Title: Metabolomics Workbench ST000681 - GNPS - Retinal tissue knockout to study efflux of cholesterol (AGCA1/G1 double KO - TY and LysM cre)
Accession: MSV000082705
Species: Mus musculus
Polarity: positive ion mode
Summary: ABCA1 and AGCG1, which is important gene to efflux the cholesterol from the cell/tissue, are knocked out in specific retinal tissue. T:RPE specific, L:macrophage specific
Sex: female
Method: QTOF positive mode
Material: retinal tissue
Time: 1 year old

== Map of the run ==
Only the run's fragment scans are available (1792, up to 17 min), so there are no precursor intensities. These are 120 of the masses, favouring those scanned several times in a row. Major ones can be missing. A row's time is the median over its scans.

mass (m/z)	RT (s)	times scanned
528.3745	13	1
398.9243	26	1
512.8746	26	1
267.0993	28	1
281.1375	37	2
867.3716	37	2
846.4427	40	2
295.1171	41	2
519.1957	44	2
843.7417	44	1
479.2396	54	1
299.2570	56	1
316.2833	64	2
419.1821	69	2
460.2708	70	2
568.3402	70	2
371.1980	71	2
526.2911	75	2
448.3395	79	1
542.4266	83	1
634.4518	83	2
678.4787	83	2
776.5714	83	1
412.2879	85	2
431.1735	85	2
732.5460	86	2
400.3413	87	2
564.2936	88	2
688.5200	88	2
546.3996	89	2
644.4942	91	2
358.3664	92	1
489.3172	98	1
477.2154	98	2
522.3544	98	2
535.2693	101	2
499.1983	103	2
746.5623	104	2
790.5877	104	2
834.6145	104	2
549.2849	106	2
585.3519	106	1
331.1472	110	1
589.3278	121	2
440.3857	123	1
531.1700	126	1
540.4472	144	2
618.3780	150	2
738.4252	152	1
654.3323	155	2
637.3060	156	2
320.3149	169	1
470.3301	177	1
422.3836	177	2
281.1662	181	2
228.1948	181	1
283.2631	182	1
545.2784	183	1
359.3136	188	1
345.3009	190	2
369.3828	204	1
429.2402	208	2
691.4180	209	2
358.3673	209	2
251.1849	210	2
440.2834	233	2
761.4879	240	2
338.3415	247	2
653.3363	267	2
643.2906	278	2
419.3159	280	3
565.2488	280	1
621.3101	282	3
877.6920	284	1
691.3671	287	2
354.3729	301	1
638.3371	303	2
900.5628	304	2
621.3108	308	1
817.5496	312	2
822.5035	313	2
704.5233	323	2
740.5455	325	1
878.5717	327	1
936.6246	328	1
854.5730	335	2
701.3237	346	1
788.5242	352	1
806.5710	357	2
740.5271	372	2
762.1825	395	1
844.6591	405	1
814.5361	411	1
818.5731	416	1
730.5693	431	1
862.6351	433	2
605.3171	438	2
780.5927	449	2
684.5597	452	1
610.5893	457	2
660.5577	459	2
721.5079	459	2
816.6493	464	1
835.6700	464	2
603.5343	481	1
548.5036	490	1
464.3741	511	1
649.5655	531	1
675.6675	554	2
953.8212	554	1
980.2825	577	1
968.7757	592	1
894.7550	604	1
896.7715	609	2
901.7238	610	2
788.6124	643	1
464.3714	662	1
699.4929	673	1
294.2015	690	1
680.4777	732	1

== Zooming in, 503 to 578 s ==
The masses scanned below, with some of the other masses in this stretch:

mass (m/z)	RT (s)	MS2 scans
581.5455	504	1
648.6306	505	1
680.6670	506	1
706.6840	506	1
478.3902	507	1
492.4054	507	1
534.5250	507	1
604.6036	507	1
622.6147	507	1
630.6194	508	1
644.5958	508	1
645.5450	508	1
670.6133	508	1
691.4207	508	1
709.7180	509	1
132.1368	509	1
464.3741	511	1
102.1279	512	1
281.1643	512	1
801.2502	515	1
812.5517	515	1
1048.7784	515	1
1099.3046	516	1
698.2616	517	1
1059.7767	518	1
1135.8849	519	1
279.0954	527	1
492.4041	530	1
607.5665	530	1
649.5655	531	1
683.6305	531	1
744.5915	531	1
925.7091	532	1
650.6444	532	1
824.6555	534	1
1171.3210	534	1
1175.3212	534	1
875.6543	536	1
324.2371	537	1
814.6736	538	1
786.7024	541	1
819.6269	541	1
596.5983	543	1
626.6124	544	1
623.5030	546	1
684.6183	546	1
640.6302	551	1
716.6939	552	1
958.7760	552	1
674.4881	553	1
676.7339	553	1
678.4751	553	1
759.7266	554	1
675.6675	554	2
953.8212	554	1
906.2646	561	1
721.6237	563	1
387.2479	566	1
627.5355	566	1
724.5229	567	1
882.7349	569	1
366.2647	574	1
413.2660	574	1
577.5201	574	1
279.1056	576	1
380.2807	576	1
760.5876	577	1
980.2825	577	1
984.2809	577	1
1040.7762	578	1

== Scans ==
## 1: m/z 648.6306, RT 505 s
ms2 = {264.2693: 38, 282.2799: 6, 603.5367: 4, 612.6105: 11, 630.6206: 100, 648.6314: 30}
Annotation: Level 3: Cer 18:1;O2/24:1 | C42H81NO3 | [M+H]+.
Fragment ions:
- 648.6314 precursor
- 630.6206 C42H80NO2+ (H2O lost)
- 612.6105 C42H78NO+ (2 H2O lost)
- 282.2799 C18H36NO+
- 264.2693 C18H34N+

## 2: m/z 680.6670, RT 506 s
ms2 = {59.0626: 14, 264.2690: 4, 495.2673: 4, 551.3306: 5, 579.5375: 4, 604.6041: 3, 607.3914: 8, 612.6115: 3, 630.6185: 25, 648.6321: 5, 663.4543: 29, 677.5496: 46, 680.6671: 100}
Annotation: Likely inorganic or metal-containing ion. This scan alone may not settle the call.

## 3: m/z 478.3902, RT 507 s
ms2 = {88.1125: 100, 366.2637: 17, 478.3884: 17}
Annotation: Best ion formula, uncertain: C29H52NO4+. Likely class: Steroids and steroid derivatives.
Fragment ions:
- 478.3884 precursor
- 366.2637 C21H36NO4+
- 88.1125 C5H14N+

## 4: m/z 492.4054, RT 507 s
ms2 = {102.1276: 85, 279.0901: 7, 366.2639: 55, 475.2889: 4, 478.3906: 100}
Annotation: The ion is C30H54NO4+.
Fragment ions:
- 478.3906 C29H52NO4+ (CH2 lost)
- 366.2639 C21H36NO4+
- 102.1276 C6H16N+

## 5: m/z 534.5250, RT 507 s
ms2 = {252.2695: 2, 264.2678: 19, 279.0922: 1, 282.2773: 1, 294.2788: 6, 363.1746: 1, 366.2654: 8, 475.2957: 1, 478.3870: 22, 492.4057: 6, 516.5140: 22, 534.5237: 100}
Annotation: The ion is C35H68NO2+. Likely class: Sphingolipids.
Fragment ions:
- 534.5237 precursor
- 516.5140 C35H66NO+ (H2O lost)
- 294.2788 C19H36NO+
- 264.2678 C18H34N+
- 252.2695 C17H34N+

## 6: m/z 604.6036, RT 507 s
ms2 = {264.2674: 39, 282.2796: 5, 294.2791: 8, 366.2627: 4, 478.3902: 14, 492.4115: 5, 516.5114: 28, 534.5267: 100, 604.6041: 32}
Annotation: The ion is C40H78NO2+. Likely class: Sphingolipids.
Fragment ions:
- 604.6041 precursor
- 534.5267 C35H68NO2+ (C5H10 lost)
- 516.5114 C35H66NO+ (C5H12O lost)
- 294.2791 C19H36NO+
- 282.2796 C18H36NO+
- 264.2674 C18H34N+

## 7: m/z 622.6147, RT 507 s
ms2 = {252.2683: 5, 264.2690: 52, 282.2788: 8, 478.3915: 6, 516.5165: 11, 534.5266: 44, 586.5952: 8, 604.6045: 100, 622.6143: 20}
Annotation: Lipid: Cer 18:1;O2/22:0 (C40H79NO3, [M+H]+).
Fragment ions:
- 622.6143 precursor
- 604.6045 C40H78NO2+ (H2O lost)
- 586.5952 C40H76NO+ (2 H2O lost)
- 534.5266 C35H68NO2+ (C5H12O lost)
- 282.2788 C18H36NO+
- 264.2690 C18H34N+
- 252.2683 C17H34N+

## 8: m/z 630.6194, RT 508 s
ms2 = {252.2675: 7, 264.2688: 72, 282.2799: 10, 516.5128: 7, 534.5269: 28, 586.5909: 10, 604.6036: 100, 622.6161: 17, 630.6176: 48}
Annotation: The ion is C42H80NO2+. Likely class: Sphingolipids. This scan alone may not settle the call.
Fragment ions:
- 630.6176 precursor
- 604.6036 C40H78NO2+ (C2H2 lost)
- 586.5909 C40H76NO+ (C2H4O lost)
- 534.5269 C35H68NO2+ (C7H12 lost)
- 516.5128 C35H66NO+
- 282.2799 C18H36NO+
- 264.2688 C18H34N+
- 252.2675 C17H34N+

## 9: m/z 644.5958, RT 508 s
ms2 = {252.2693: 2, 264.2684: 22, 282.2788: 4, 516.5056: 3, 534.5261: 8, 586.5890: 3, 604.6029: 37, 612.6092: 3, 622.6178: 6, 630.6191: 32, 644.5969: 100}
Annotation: Appears at about the same time as scan 7, and the two masses fit one molecule, C40H79NO3, as [M+H]+ there and [M+Na]+ here. Likely the lipid Cer 40:1;O2 (C40H79NO3, [M+Na]+).
Fragment ions:
- 644.5969 precursor
- 534.5261 C35H68NO2+
- 282.2788 C18H36NO+
- 264.2684 C18H34N+
- 252.2693 C17H34N+

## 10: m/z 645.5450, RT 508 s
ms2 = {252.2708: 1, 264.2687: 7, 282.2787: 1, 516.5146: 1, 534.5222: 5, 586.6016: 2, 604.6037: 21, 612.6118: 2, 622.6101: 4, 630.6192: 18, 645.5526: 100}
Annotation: Likely inorganic or metal-containing ion.

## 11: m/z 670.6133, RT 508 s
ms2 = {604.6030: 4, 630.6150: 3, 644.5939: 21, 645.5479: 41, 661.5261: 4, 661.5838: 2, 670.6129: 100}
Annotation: Appears at about the same time as scan 1, and the two masses fit one molecule, C42H81NO3, as [M+H]+ there and [M+Na]+ here. That would make the ion C42H81NNaO3+.

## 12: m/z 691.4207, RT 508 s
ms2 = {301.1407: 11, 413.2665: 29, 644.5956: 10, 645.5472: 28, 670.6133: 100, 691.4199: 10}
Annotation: Best ion formula, uncertain: C40H60NaO8+. This scan alone may not settle the call. Some main peaks are unassigned, so the spectrum may be mixed.

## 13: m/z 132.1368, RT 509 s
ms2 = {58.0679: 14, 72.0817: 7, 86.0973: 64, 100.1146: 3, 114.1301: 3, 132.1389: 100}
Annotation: Low-mass fragments fit 86.0973 C5H12N+, 72.0817 C4H10N+. Possible markers: 86.0973 (leucine or isoleucine immonium). Formula: undetermined. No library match.

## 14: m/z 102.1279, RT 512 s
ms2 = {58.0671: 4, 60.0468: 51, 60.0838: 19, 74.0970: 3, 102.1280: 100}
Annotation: Best ion formula, uncertain: C6H16N+.

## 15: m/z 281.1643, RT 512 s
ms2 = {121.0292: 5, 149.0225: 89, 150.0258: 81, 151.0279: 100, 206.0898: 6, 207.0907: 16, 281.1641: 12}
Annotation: Best ion formula, uncertain: C16H23O4+. What was isolated is the M+2 isotope of that ion.

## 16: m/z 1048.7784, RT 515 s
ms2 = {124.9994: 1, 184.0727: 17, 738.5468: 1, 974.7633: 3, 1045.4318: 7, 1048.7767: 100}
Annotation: Best ion formula, uncertain: C64H107NO8P+.
Fragment ions:
- 1048.7767 precursor
- 184.0727 C5H15NO4P+
- 124.9994 C2H6O4P+

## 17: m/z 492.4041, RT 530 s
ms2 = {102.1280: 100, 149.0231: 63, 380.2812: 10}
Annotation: Best ion formula, uncertain: C30H54NO4+. This scan alone may not settle the call.
Possible structures for C30H53NO4 [M+H]+ (probability):
- 0.11 CCCCCCNC(=O)CCC(C)C1CCC2C3C(O)CC4CC(O)CCC4(C)C3CC(O)C12C
- 0.03 CCCCCCNC(=O)CCC(C)C1CCC2C3C(O)C(O)C4CC(O)CCC4(C)C3CCC12C (in silico)
- 0.86 other
Fragment ions:
- 380.2812 C22H38NO4+
- 149.0231 C8H5O3+
- 102.1280 C6H16N+

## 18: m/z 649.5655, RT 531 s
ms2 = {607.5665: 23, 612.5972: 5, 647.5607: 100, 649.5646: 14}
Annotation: Likely inorganic or metal-containing ion.

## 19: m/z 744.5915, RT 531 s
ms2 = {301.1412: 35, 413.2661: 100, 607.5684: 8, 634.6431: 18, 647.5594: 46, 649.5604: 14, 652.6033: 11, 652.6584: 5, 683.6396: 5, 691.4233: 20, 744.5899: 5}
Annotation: Ranked ion formulas (unconfirmed): C42H83NO7P+, score 0.51. If right, neutral C42H82NO7P, [M+H]+. Under C42H83NO7P+: assigned ions: 607.5684 C39H75O4+, 413.2661 C19H42O7P+, 301.1412 C11H26O7P+. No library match.

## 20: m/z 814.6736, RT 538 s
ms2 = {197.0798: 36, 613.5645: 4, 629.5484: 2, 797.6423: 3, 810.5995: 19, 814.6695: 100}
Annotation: Likely formula C54H84O4 ([M+NH4]+, ion C54H88NO4+). Likely class: Prenol lipids.
Possible structures for C54H84O4 [M+NH4]+ (probability):
- 0.16 ubiquinol-9, COc1c(O)c(C)c(CC=C(C)CCC=C(C)CCC=C(C)CCC=C(C)CCC=C(C)CCC=C(C)CCC=C(C)CCC=C(C)CCC=C(C)C)c(O)c1OC
- 0.84 other
Fragment ions:
- 814.6695 precursor
- 797.6423 C54H85O4+ (NH3 lost)
- 629.5484 C41H73O4+
- 197.0798 C10H13O4+

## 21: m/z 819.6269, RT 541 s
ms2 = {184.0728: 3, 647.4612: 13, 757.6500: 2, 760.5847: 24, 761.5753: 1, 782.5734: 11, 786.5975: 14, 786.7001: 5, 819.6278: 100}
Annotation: Comes out with scan 20, and together they fit one molecule, C54H84O4, as [M+NH4]+ there and [M+Na]+ here. That would make the ion C54H84NaO4+.

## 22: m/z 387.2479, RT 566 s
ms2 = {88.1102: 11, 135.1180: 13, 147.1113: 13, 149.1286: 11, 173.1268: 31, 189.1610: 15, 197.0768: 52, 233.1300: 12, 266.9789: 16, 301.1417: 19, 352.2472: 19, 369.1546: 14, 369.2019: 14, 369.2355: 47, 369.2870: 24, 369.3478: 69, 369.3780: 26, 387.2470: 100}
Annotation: Mass differences fit H2O to 369.2355. Formula: undetermined. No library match.

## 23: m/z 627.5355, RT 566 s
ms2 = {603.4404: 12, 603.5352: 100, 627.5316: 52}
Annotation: Ranked ion formulas (unconfirmed): C41H71O4+, score 0.54. If right, neutral C41H70O4, [M+H]+. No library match.

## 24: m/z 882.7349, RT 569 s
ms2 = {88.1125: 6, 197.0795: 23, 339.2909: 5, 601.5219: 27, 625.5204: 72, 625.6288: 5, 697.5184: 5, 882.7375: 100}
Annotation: The ion is C59H96NO4+. Likely class: Prenol lipids.
Fragment ions:
- 882.7375 precursor
- 697.5184 C47H69O4+
- 625.6288 C44H81O+
- 625.5204 C41H69O4+
- 339.2909 C21H39O3+

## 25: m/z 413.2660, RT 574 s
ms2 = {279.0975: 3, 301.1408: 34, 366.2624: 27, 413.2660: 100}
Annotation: Tentatively Dioctyl Phthalate, CCCCCCCCOC(=O)c1ccccc1C(=O)OCCCCCCCC or a related isomer (C24H38O4, [M+Na]+). Likely class: Benzene and substituted derivatives.
Fragment ions:
- 413.2660 precursor
- 301.1408 C16H22NaO4+

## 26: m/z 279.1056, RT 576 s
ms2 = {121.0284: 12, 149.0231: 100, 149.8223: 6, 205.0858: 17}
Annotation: Ranked ion formulas (unconfirmed): C15H19O3S+, score 0.52. If right, neutral C15H18O3S, [M+H]+. Under C15H19O3S+: fragment formulas: 205.0858 C12H13O3+, 149.0231 C8H5O3+, 121.0284 C7H5O2+. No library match.

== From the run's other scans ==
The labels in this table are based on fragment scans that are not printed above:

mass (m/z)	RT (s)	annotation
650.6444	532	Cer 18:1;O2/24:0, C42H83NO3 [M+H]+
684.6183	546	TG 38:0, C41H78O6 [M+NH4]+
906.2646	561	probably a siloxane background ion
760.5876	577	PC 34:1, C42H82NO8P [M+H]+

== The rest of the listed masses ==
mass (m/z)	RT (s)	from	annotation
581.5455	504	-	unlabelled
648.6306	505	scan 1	Cer 18:1;O2/24:1, C42H81NO3 [M+H]+
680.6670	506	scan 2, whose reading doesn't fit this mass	unlabelled
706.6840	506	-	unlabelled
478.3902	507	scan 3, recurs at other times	tentatively C29H52NO4+ (perhaps background, or a peak's tail)
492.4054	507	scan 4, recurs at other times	C30H54NO4+ (perhaps background, or a peak's tail)
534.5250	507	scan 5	C35H68NO2+
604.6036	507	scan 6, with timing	probably [M+H-H2O]+ of the molecule that gives 622.6147 (Cer 18:1;O2/22:0)
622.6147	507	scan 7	Cer 18:1;O2/22:0, C40H79NO3 [M+H]+
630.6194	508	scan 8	probably C42H80NO2+
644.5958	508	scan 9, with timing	probably [M+Na]+ of the molecule that gives 622.6147 (Cer 18:1;O2/22:0)
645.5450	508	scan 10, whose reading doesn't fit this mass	unlabelled
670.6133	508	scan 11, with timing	probably [M+Na]+ of the molecule that gives 648.6306 (Cer 18:1;O2/24:1)
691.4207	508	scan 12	tentatively C40H60NaO8+ (the spectrum may be mixed)
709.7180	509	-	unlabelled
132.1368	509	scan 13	unlabelled
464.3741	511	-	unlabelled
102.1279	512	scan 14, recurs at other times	tentatively C6H16N+ (perhaps background, or a peak's tail)
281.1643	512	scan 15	perhaps an isotope peak of C16H23O4+
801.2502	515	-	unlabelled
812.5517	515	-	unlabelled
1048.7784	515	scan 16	tentatively C64H107NO8P+
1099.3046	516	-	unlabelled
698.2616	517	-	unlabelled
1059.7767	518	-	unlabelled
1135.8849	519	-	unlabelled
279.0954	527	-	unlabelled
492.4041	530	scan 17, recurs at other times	tentatively C30H54NO4+ (perhaps background, or a peak's tail)
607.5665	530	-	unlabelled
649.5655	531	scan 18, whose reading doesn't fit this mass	unlabelled
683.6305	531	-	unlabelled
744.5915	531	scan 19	unlabelled
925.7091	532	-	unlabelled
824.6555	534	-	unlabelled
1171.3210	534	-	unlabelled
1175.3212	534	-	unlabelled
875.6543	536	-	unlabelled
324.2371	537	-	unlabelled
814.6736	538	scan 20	probably C54H84O4 [M+NH4]+
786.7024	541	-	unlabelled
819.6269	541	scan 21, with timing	probably [M+Na]+ of the molecule that gives 814.6736 (C54H84O4)
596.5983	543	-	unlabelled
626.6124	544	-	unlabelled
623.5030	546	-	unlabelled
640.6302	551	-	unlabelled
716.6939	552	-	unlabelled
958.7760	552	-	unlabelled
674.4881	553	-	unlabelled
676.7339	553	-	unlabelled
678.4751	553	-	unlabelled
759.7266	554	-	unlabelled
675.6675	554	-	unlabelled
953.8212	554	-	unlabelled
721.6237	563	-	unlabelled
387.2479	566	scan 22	unlabelled
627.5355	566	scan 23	unlabelled
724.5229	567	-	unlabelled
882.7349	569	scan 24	C59H96NO4+
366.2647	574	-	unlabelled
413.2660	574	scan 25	tentatively Dioctyl Phthalate or an isomer, C24H38O4 [M+Na]+, usually a lab contaminant
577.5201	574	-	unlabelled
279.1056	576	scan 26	unlabelled
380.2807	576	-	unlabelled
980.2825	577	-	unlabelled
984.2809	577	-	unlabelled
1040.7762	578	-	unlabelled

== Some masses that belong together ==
- At 505 s, 2 masses probably come from one molecule, Cer 18:1;O2/24:1 (C42H81NO3): 648.6306 [M+H]+ and 670.6133 [M+Na]+.
- At 507 s, 3 masses probably come from one molecule, Cer 18:1;O2/22:0 (C40H79NO3): 622.6147 [M+H]+, 644.5958 [M+Na]+ and 604.6036 [M+H-H2O]+.
- At 538 s, 2 masses probably come from one molecule, C54H84O4: 814.6736 [M+NH4]+ and 819.6269 [M+Na]+.